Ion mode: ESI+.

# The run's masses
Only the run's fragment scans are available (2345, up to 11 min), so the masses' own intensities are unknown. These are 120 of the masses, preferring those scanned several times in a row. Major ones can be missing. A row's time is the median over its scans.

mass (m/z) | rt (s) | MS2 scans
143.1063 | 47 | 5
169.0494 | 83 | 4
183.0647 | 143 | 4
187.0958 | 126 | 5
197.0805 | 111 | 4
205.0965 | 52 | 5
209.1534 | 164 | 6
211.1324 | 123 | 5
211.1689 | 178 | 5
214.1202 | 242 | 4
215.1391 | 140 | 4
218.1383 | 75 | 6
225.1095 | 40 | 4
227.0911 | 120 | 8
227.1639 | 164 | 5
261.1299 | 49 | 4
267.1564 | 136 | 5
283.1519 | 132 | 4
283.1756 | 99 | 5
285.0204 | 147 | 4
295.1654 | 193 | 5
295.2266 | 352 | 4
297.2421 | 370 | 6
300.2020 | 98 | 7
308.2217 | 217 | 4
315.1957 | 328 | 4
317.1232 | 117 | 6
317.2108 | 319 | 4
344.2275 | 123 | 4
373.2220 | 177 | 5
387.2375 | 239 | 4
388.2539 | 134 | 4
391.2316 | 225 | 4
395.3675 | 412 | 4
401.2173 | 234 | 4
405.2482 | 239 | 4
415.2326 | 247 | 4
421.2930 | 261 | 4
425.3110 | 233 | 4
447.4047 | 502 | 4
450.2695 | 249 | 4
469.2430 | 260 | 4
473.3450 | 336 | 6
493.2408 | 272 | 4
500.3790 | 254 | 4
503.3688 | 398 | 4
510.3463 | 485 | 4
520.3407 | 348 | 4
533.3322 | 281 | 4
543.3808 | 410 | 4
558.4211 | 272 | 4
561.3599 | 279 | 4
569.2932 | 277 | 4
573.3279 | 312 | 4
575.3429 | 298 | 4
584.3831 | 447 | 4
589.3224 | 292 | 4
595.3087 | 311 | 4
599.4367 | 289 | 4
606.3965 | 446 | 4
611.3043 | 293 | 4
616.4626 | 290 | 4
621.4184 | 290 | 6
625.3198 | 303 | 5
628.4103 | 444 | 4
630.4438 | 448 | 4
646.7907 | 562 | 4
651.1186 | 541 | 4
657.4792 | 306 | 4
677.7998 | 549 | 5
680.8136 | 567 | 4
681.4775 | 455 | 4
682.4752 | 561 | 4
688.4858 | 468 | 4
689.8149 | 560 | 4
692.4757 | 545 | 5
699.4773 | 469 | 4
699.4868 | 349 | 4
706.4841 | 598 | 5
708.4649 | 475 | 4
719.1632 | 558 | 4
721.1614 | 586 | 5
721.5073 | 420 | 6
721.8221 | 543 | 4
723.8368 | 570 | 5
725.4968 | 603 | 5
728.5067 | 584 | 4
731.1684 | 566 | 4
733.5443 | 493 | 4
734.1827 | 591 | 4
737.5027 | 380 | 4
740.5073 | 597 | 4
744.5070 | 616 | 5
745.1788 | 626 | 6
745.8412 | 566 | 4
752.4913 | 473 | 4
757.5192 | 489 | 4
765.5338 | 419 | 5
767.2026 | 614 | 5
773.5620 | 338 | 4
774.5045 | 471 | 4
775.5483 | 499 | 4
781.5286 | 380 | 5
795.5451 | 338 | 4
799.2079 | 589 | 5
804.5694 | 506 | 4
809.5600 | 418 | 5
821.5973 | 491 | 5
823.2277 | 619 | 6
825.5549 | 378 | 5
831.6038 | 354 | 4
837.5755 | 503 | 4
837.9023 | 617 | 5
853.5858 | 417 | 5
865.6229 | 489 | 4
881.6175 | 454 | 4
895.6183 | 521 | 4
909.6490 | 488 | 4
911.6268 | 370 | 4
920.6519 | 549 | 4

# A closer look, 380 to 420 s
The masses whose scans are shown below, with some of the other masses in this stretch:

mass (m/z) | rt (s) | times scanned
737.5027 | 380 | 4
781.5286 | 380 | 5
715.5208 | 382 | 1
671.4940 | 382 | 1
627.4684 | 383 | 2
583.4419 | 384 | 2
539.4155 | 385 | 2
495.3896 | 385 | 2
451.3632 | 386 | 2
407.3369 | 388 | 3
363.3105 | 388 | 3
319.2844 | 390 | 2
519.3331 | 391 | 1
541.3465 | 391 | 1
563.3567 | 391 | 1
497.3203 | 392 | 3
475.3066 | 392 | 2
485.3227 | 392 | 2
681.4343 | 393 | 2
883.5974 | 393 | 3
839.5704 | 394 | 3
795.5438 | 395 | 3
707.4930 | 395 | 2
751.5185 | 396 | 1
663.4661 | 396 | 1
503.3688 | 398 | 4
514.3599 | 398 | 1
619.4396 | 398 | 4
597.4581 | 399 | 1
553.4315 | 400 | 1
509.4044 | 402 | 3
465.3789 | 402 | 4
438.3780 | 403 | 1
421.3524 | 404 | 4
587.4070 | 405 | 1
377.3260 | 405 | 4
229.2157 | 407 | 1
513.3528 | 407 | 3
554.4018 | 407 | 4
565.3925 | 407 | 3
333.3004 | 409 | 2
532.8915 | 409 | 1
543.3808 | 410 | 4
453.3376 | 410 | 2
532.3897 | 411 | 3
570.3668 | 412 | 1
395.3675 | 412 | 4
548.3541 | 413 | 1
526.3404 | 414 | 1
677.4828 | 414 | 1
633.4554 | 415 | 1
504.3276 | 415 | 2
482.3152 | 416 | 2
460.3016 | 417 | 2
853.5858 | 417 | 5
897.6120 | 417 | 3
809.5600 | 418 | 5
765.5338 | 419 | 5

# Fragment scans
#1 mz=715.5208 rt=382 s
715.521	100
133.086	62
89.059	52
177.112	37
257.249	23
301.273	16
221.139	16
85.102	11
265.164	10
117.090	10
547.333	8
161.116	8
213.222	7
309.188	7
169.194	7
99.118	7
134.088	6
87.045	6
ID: Likely formula C36H74O13 ([M+H]+, ion C36H75O13+). Estimated probability 0.95. Class: Organooxygen compounds.
Peak assignments:
  85.102 = C6H13+
  89.059 = C4H9O2+
  99.118 = C7H15+
  133.086 = C6H13O3+
  161.116 = C8H17O3+
  169.194 = C12H25+
  177.112 = C8H17O4+
  265.164 = C12H25O6+
  301.273 = C18H37O3+
  547.333 = C24H51O13+
  715.521 = precursor

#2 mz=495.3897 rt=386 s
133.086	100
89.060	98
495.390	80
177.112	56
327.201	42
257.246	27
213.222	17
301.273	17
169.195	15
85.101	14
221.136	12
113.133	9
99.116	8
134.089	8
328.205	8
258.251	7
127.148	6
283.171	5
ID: Level 3: related to the [M+H]+ ion of Laureth-5, CCCCCCCCCCCCOCCOCCOCCOCCOCCO, with +C4H8O2 (+88.0524 Da). Formula C26H54O8, [M+H]+. Treat the relationship as a lead only.
Peak assignments:
  85.101 = C6H13+
  89.060 = C4H9O2+
  99.116 = C7H15+
  113.133 = C8H17+
  127.148 = C9H19+
  133.086 = C6H13O3+
  169.195 = C12H25+
  177.112 = C8H17O4+
  257.246 = C16H33O2+
  327.201 = C14H31O8+
  495.390 = precursor

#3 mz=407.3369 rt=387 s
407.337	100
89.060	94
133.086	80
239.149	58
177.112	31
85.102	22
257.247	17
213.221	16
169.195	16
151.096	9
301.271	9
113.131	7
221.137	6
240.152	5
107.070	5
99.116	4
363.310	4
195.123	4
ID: C22H46O6, [M+H]+: Laureth-5 or an isomer (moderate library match). CCCCCCCCCCCCOCCOCCOCCOCCOCCO Chain, branch and double-bond positions are not determined. Compound class: Organic oxygen compounds > Organooxygen compounds.
Peak assignments:
  85.102 = C6H13+
  99.116 = C7H15+
  113.131 = C8H17+
  151.096 = C6H15O4+
  169.195 = C12H25+
  195.123 = C8H19O5+
  239.149 = C10H23O6+
  407.337 = precursor

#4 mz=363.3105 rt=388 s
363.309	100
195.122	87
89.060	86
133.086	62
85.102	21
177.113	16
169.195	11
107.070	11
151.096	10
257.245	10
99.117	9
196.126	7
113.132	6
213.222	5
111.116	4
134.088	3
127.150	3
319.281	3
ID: [M+H]+ of C20H42O5. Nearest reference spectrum 3,6,9,12-Tetraoxatetracosan-1-ol, CCCCCCCCCCCCOCCOCCOCCOCCO; the fit is partial, so an isomer is as likely. Chain isomers are possible.
Peak assignments:
  151.096 = C6H15O4+
  169.195 = C12H25+
  195.122 = C8H19O5+
  363.309 = precursor

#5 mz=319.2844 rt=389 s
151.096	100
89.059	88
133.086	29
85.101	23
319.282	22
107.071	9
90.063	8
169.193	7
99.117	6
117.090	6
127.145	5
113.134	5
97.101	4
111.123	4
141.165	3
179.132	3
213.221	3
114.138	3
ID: Formula C18H38O4, ion [M+H]+. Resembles Triethylene Glycol Monododecyl Ether (C(CCCCCC)CCCCCOCCOCCOCCO) but not peak for peak; possibly an isomer. Branching and double-bond position are not determined by this spectrum.
Peak assignments:
  85.101 = C6H13+
  97.101 = C7H13+
  99.117 = C7H15+
  151.096 = C6H15O4+
  319.282 = precursor

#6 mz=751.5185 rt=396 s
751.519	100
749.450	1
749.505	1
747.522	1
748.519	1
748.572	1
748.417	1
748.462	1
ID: Ion formula probably C37H76NaO13+. This ion alone may not settle the call.

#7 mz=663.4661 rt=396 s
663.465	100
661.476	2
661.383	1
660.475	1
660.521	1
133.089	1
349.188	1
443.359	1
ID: Ion formula probably C33H68NaO11+. This ion alone may not settle the call.

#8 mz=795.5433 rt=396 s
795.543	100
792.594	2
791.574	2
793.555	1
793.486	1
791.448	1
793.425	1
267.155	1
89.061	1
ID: Ion formula probably C39H80NaO14+. This ion alone may not settle the call.

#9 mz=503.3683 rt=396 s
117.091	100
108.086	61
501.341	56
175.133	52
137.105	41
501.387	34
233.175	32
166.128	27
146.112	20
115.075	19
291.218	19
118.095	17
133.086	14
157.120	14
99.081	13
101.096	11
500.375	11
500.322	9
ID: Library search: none. No formula scored well. By mass alone: 133.086 C6H13O3+, 117.091 C6H13O2+, 115.075 C6H11O2+, 101.096 C6H13O+.

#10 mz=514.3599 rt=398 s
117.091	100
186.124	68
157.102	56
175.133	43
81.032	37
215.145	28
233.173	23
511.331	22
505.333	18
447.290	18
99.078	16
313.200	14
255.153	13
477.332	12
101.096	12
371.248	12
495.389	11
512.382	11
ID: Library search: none. No formula scored well. By mass alone: 117.091 C6H13O2+, 101.096 C6H13O+.

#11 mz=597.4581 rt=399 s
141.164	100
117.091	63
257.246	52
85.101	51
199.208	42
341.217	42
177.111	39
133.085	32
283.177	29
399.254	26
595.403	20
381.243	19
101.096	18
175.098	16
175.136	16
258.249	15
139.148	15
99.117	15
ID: The ion is C31H65O10+. This scan alone may not settle the call.

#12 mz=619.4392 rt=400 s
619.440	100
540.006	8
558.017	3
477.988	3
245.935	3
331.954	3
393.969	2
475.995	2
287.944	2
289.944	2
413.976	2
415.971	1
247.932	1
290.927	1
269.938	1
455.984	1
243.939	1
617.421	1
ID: The ion is C31H64NaO10+. This ion alone may not settle the call.

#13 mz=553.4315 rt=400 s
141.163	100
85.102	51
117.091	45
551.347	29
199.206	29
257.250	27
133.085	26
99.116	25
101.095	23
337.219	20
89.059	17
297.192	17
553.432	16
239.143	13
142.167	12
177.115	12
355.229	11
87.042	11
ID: Ion formula probably C29H61O9+. This scan alone may not settle the call. Estimated probability 0.85.
Peak assignments:
  85.102 = C6H13+
  89.059 = C4H9O2+
  99.116 = C7H15+
  101.095 = C6H13O+
  117.091 = C6H13O2+
  141.163 = C10H21+
  199.206 = C13H27O+
  239.143 = C17H19O+
  553.432 = precursor

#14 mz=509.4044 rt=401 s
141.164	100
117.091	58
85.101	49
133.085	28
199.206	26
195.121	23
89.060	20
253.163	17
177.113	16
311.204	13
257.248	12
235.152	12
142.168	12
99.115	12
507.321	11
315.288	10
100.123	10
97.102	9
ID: Likely formula C27H56O8 ([M+H]+, ion C27H57O8+). Estimated probability 0.92. Class: Organooxygen compounds.
Structure candidates for C27H56O8 [M+H]+, most likely first:
  0.19 CCCCCCCCCCOCC(C)OCC(C)OCC(C)OCCOCCOCCOCCO (in silico)
  0.81 not listed
Peak assignments:
  85.101 = C6H13+
  97.102 = C7H13+
  117.091 = C6H13O2+
  141.164 = C10H21+
  195.121 = C8H19O5+
  235.152 = C11H23O5+
  253.163 = C11H25O6+
  257.248 = C16H33O2+
  315.288 = C19H39O3+

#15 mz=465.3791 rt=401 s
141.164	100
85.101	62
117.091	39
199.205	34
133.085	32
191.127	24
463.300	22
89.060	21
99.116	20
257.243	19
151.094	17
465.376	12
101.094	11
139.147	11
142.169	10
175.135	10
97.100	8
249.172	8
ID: Likely formula C25H52O7 ([M+H]+, ion C25H53O7+). Estimated probability 0.91. Class: Organooxygen compounds.
Structure candidates for C25H52O7 [M+H]+, most likely first:
  0.14 CCCCCCCCCCOCC(C)OCC(C)OCC(C)OCCOCCOCCO (in silico)
  0.86 not listed
Peak assignments:
  85.101 = C6H13+
  97.100 = C7H13+
  99.116 = C7H15+
  117.091 = C6H13O2+
  141.164 = C10H21+
  191.127 = C9H19O4+
  199.205 = C13H27O+
  465.376 = precursor

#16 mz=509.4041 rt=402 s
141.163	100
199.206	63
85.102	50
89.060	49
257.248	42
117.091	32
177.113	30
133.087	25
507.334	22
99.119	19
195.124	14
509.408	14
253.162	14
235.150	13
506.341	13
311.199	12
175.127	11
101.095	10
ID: Likely formula C27H56O8 ([M+H]+, ion C27H57O8+). Estimated probability 0.90. Class: Organooxygen compounds.
Structure candidates for C27H56O8 [M+H]+, most likely first:
  0.19 CCCCCCCCCCOCC(C)OCC(C)OCC(C)OCCOCCOCCOCCO (in silico)
  0.81 not listed
Peak assignments:
  85.102 = C6H13+
  101.095 = C6H13O+
  117.091 = C6H13O2+
  141.163 = C10H21+
  199.206 = C13H27O+
  257.248 = C16H33O2+
  509.408 = precursor

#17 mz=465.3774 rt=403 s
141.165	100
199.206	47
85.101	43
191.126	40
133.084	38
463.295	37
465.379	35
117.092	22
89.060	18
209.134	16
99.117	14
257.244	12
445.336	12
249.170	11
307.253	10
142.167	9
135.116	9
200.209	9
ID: Ion formula probably C25H53O7+. This scan alone may not settle the call.

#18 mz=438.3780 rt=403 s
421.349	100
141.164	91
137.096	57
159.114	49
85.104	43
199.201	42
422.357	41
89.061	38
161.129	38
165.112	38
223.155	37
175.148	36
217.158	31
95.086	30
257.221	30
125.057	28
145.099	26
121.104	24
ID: The ion is C23H52NO6+. This scan alone may not settle the call.

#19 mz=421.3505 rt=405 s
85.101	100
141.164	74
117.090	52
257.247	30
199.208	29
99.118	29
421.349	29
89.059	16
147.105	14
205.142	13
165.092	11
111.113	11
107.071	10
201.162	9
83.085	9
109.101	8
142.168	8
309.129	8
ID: Likely formula C23H48O6 ([M+H]+, ion C23H49O6+). This scan alone may not settle the call. Estimated probability 0.71.
Peak assignments:
  83.085 = C6H11+
  85.101 = C6H13+
  109.101 = C8H13+
  117.090 = C6H13O2+
  141.164 = C10H21+
  257.247 = C16H33O2+
  421.349 = precursor

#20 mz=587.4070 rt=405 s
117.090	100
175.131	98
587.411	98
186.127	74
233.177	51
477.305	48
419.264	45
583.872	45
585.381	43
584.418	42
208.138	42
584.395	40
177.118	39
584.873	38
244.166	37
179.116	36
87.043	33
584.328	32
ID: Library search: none. No formula scored well. By mass alone: 87.043 C4H7O2+.

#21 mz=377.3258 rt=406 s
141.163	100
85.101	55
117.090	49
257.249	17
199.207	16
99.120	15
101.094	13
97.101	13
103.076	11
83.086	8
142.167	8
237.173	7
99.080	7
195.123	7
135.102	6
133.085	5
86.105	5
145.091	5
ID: Likely formula C21H44O5 ([M+H]+, ion C21H45O5+). This scan alone may not settle the call. Estimated probability 0.75.
Structure candidates for C21H44O5 [M+H]+, most likely first:
  0.10 2-[2-[2-(2-tridecoxyethoxy)ethoxy]ethoxy]ethanol, CCCCCCCCCCCCCOCCOCCOCCOCCO
  0.90 not listed
Peak assignments:
  83.086 = C6H11+
  85.101 = C6H13+
  97.101 = C7H13+
  99.080 = C6H11O+
  103.076 = C5H11O2+
  117.090 = C6H13O2+
  135.102 = C6H15O3+
  141.163 = C10H21+
  195.123 = C8H19O5+

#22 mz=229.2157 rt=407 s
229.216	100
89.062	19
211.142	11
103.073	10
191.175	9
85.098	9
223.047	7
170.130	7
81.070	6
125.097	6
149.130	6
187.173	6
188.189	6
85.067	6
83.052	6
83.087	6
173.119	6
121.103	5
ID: The ion is C14H29O2+.

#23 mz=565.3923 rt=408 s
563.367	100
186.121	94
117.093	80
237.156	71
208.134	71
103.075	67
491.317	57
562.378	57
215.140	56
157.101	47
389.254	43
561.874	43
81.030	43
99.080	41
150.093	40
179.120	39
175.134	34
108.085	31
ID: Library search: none. No formula scored well. By mass alone: 157.101 C12H13+, 103.075 C5H11O2+.

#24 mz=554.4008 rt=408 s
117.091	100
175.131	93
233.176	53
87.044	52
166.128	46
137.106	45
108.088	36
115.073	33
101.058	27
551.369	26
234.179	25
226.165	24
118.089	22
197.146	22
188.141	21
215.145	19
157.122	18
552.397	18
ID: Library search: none. No formula scored well. By mass alone: 157.122 C9H17O2+, 117.091 C6H13O2+, 87.044 C4H7O2+.

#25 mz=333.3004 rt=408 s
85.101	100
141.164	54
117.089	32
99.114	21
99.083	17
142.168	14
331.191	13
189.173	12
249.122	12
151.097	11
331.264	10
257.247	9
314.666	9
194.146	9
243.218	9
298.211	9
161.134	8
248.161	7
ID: Ion formula probably C19H41O4+. Estimated probability 0.65.
Structure candidates for C19H40O4 [M+H]+, most likely first:
  0.21 2-[2-(2-tridecoxyethoxy)ethoxy]ethanol, CCCCCCCCCCCCCOCCOCCOCCO
  0.07 2-[2-[2-(2-propylheptoxy)propoxy]propoxy]propan-1-ol, CCCCCC(CCC)COC(C)COC(C)COC(C)CO
  0.06 CCCCCC(C)C(C)(C)OC(C)COC(C)COC(C)CO
  0.05 2-[2-[2-(4-methylnonan-4-yloxy)propoxy]propoxy]propan-1-ol, CCCCCC(C)(CCC)OC(C)COC(C)COC(C)CO
  0.05 2-[2-(2-decoxypropoxy)propoxy]propan-1-ol, CCCCCCCCCCOC(C)COC(C)COC(C)CO
  0.56 not listed
Peak assignments:
  85.101 = C6H13+
  141.164 = C10H21+
  151.097 = C6H15O4+
  257.247 = C16H33O2+

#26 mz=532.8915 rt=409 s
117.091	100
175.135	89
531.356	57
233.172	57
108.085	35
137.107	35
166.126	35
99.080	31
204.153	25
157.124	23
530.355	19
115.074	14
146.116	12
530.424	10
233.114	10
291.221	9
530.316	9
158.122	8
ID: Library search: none. No formula scored well. By mass alone: 137.107 C8H13N2+, 117.091 C6H13O2+, 99.080 C6H11O+.

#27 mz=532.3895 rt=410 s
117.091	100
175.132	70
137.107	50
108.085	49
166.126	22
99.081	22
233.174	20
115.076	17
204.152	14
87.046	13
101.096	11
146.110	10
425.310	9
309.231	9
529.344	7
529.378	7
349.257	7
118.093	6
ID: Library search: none. No formula scored well. By mass alone: 137.107 C8H13N2+, 117.091 C6H13O2+, 115.076 C6H11O2+, 101.096 C6H13O+, 99.081 C6H11O+.

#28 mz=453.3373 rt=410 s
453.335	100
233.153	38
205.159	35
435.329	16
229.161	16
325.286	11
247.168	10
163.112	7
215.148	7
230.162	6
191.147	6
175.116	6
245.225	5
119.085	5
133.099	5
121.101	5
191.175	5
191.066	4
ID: Ion formula probably C30H45O3+.

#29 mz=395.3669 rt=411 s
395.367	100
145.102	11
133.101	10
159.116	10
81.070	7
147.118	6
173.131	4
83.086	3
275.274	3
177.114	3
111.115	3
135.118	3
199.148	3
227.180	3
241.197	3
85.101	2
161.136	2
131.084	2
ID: The ion is C29H47+. This scan alone may not settle the call. Estimated probability 0.90.
Structure candidates, most likely first:
  0.11 Ikshusterol, CCC(CCC(C)C1CCC2C3C(O)C=C4CC(O)CCC4(C)C3CCC12C)C(C)C as [M+H-2H2O]+
  0.09 CCC(CCC(C)C1CCC2C3C=CC4=CC=CCC4(C)C3CCC12C)C(C)C as [M+H]+
  0.04 C=C1C(C)C=C(C=CC2=CCCC3(C)C2CCC3C(C)CCCC(C)C)CC1C as [M+H]+
  0.76 not listed
Peak assignments:
  81.070 = C6H9+
  83.086 = C6H11+
  85.101 = C6H13+
  133.101 = C10H13+
  145.102 = C11H13+
  159.116 = C12H15+
  199.148 = C15H19+
  395.367 = precursor

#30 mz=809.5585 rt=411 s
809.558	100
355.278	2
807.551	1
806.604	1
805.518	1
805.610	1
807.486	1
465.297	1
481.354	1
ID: Ion formula probably C43H83KN2O7P+. This ion alone may not settle the call.

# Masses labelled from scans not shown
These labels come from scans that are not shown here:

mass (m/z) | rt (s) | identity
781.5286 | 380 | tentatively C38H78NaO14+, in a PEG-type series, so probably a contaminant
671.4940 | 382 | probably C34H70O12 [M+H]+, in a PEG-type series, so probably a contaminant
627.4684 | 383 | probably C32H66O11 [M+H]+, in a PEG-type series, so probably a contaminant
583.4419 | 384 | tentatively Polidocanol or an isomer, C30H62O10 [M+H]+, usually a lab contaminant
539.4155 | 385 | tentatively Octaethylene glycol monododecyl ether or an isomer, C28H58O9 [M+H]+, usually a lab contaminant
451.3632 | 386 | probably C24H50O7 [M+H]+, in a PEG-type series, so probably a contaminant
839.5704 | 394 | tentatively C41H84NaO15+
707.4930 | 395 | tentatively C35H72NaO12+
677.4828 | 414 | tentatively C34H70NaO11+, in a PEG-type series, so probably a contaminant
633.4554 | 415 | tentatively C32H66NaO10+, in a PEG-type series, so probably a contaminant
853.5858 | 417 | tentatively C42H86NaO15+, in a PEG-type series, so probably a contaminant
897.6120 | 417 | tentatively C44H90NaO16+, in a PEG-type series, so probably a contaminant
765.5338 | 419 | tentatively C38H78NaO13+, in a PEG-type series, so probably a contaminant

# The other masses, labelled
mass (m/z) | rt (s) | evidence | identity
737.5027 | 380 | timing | probably [M+Na]+ of the molecule that gives 715.5208 (C36H74O13), in a PEG-type series, so probably a contaminant
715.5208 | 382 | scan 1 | probably C36H74O13 [M+H]+, in a PEG-type series, so probably a contaminant
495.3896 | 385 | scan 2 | probably C26H54O8 [M+H]+, in a PEG-type series, so probably a contaminant
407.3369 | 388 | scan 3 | tentatively Laureth-5 or an isomer, C22H46O6 [M+H]+, usually a lab contaminant
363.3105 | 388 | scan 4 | tentatively 3,6,9,12-Tetraoxatetracosan-1-ol or an isomer, C20H42O5 [M+H]+, usually a lab contaminant
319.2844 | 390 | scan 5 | tentatively Triethylene Glycol Monododecyl Ether or an isomer, C18H38O4 [M+H]+, usually a lab contaminant
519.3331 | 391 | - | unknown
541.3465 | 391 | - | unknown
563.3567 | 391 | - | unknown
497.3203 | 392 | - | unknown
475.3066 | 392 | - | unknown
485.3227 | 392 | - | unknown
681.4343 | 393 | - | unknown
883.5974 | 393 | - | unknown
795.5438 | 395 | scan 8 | tentatively C39H80NaO14+
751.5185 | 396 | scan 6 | tentatively C37H76NaO13+
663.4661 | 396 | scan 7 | tentatively C33H68NaO11+
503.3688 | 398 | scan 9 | unknown
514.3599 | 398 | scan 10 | unknown
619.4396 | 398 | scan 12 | probably C31H64NaO10+
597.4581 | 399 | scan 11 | probably C31H65O10+, in a PEG-type series, so probably a contaminant
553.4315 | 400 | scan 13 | tentatively C29H61O9+, in a PEG-type series, so probably a contaminant
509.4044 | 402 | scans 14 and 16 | probably C27H56O8 [M+H]+, in a PEG-type series, so probably a contaminant
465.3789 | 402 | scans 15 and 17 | probably C25H52O7 [M+H]+, in a PEG-type series, so probably a contaminant
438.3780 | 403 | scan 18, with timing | probably [M+NH4]+ of the molecule that gives 421.3524 (C23H48O6), in a PEG-type series, so probably a contaminant
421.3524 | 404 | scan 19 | probably C23H48O6 [M+H]+, in a PEG-type series, so probably a contaminant
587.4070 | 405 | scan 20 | unknown
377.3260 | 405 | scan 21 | probably C21H44O5 [M+H]+, in a PEG-type series, so probably a contaminant
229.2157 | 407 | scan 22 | probably C14H29O2+
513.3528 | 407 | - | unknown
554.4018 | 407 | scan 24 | unknown
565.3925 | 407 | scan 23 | unknown
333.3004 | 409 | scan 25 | tentatively C19H41O4+, in a PEG-type series, so probably a contaminant
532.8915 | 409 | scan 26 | unknown
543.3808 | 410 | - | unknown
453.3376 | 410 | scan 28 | tentatively C30H45O3+
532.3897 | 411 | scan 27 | unknown
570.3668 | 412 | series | likely a PEG-type polymer or detergent, in a series with steps of C2H4O
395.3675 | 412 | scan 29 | probably C29H47+
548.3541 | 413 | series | likely a PEG-type polymer or detergent, in a series with steps of C2H4O
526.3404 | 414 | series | likely a PEG-type polymer or detergent, in a series with steps of C2H4O
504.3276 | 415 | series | likely a PEG-type polymer or detergent, in a series with steps of C2H4O
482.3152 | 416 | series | likely a PEG-type polymer or detergent, in a series with steps of C2H4O
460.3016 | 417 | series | likely a PEG-type polymer or detergent, in a series with steps of C2H4O
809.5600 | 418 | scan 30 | tentatively C43H83KN2O7P+

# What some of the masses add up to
- At 382 s, 2 masses probably come from one molecule, C36H74O13, in a PEG-type series, so probably a contaminant: 715.5208 [M+H]+ and 737.5027 [M+Na]+.
- At 404 s, 2 masses probably come from one molecule, C23H48O6, in a PEG-type series, so probably a contaminant: 421.3524 [M+H]+ and 438.3780 [M+NH4]+.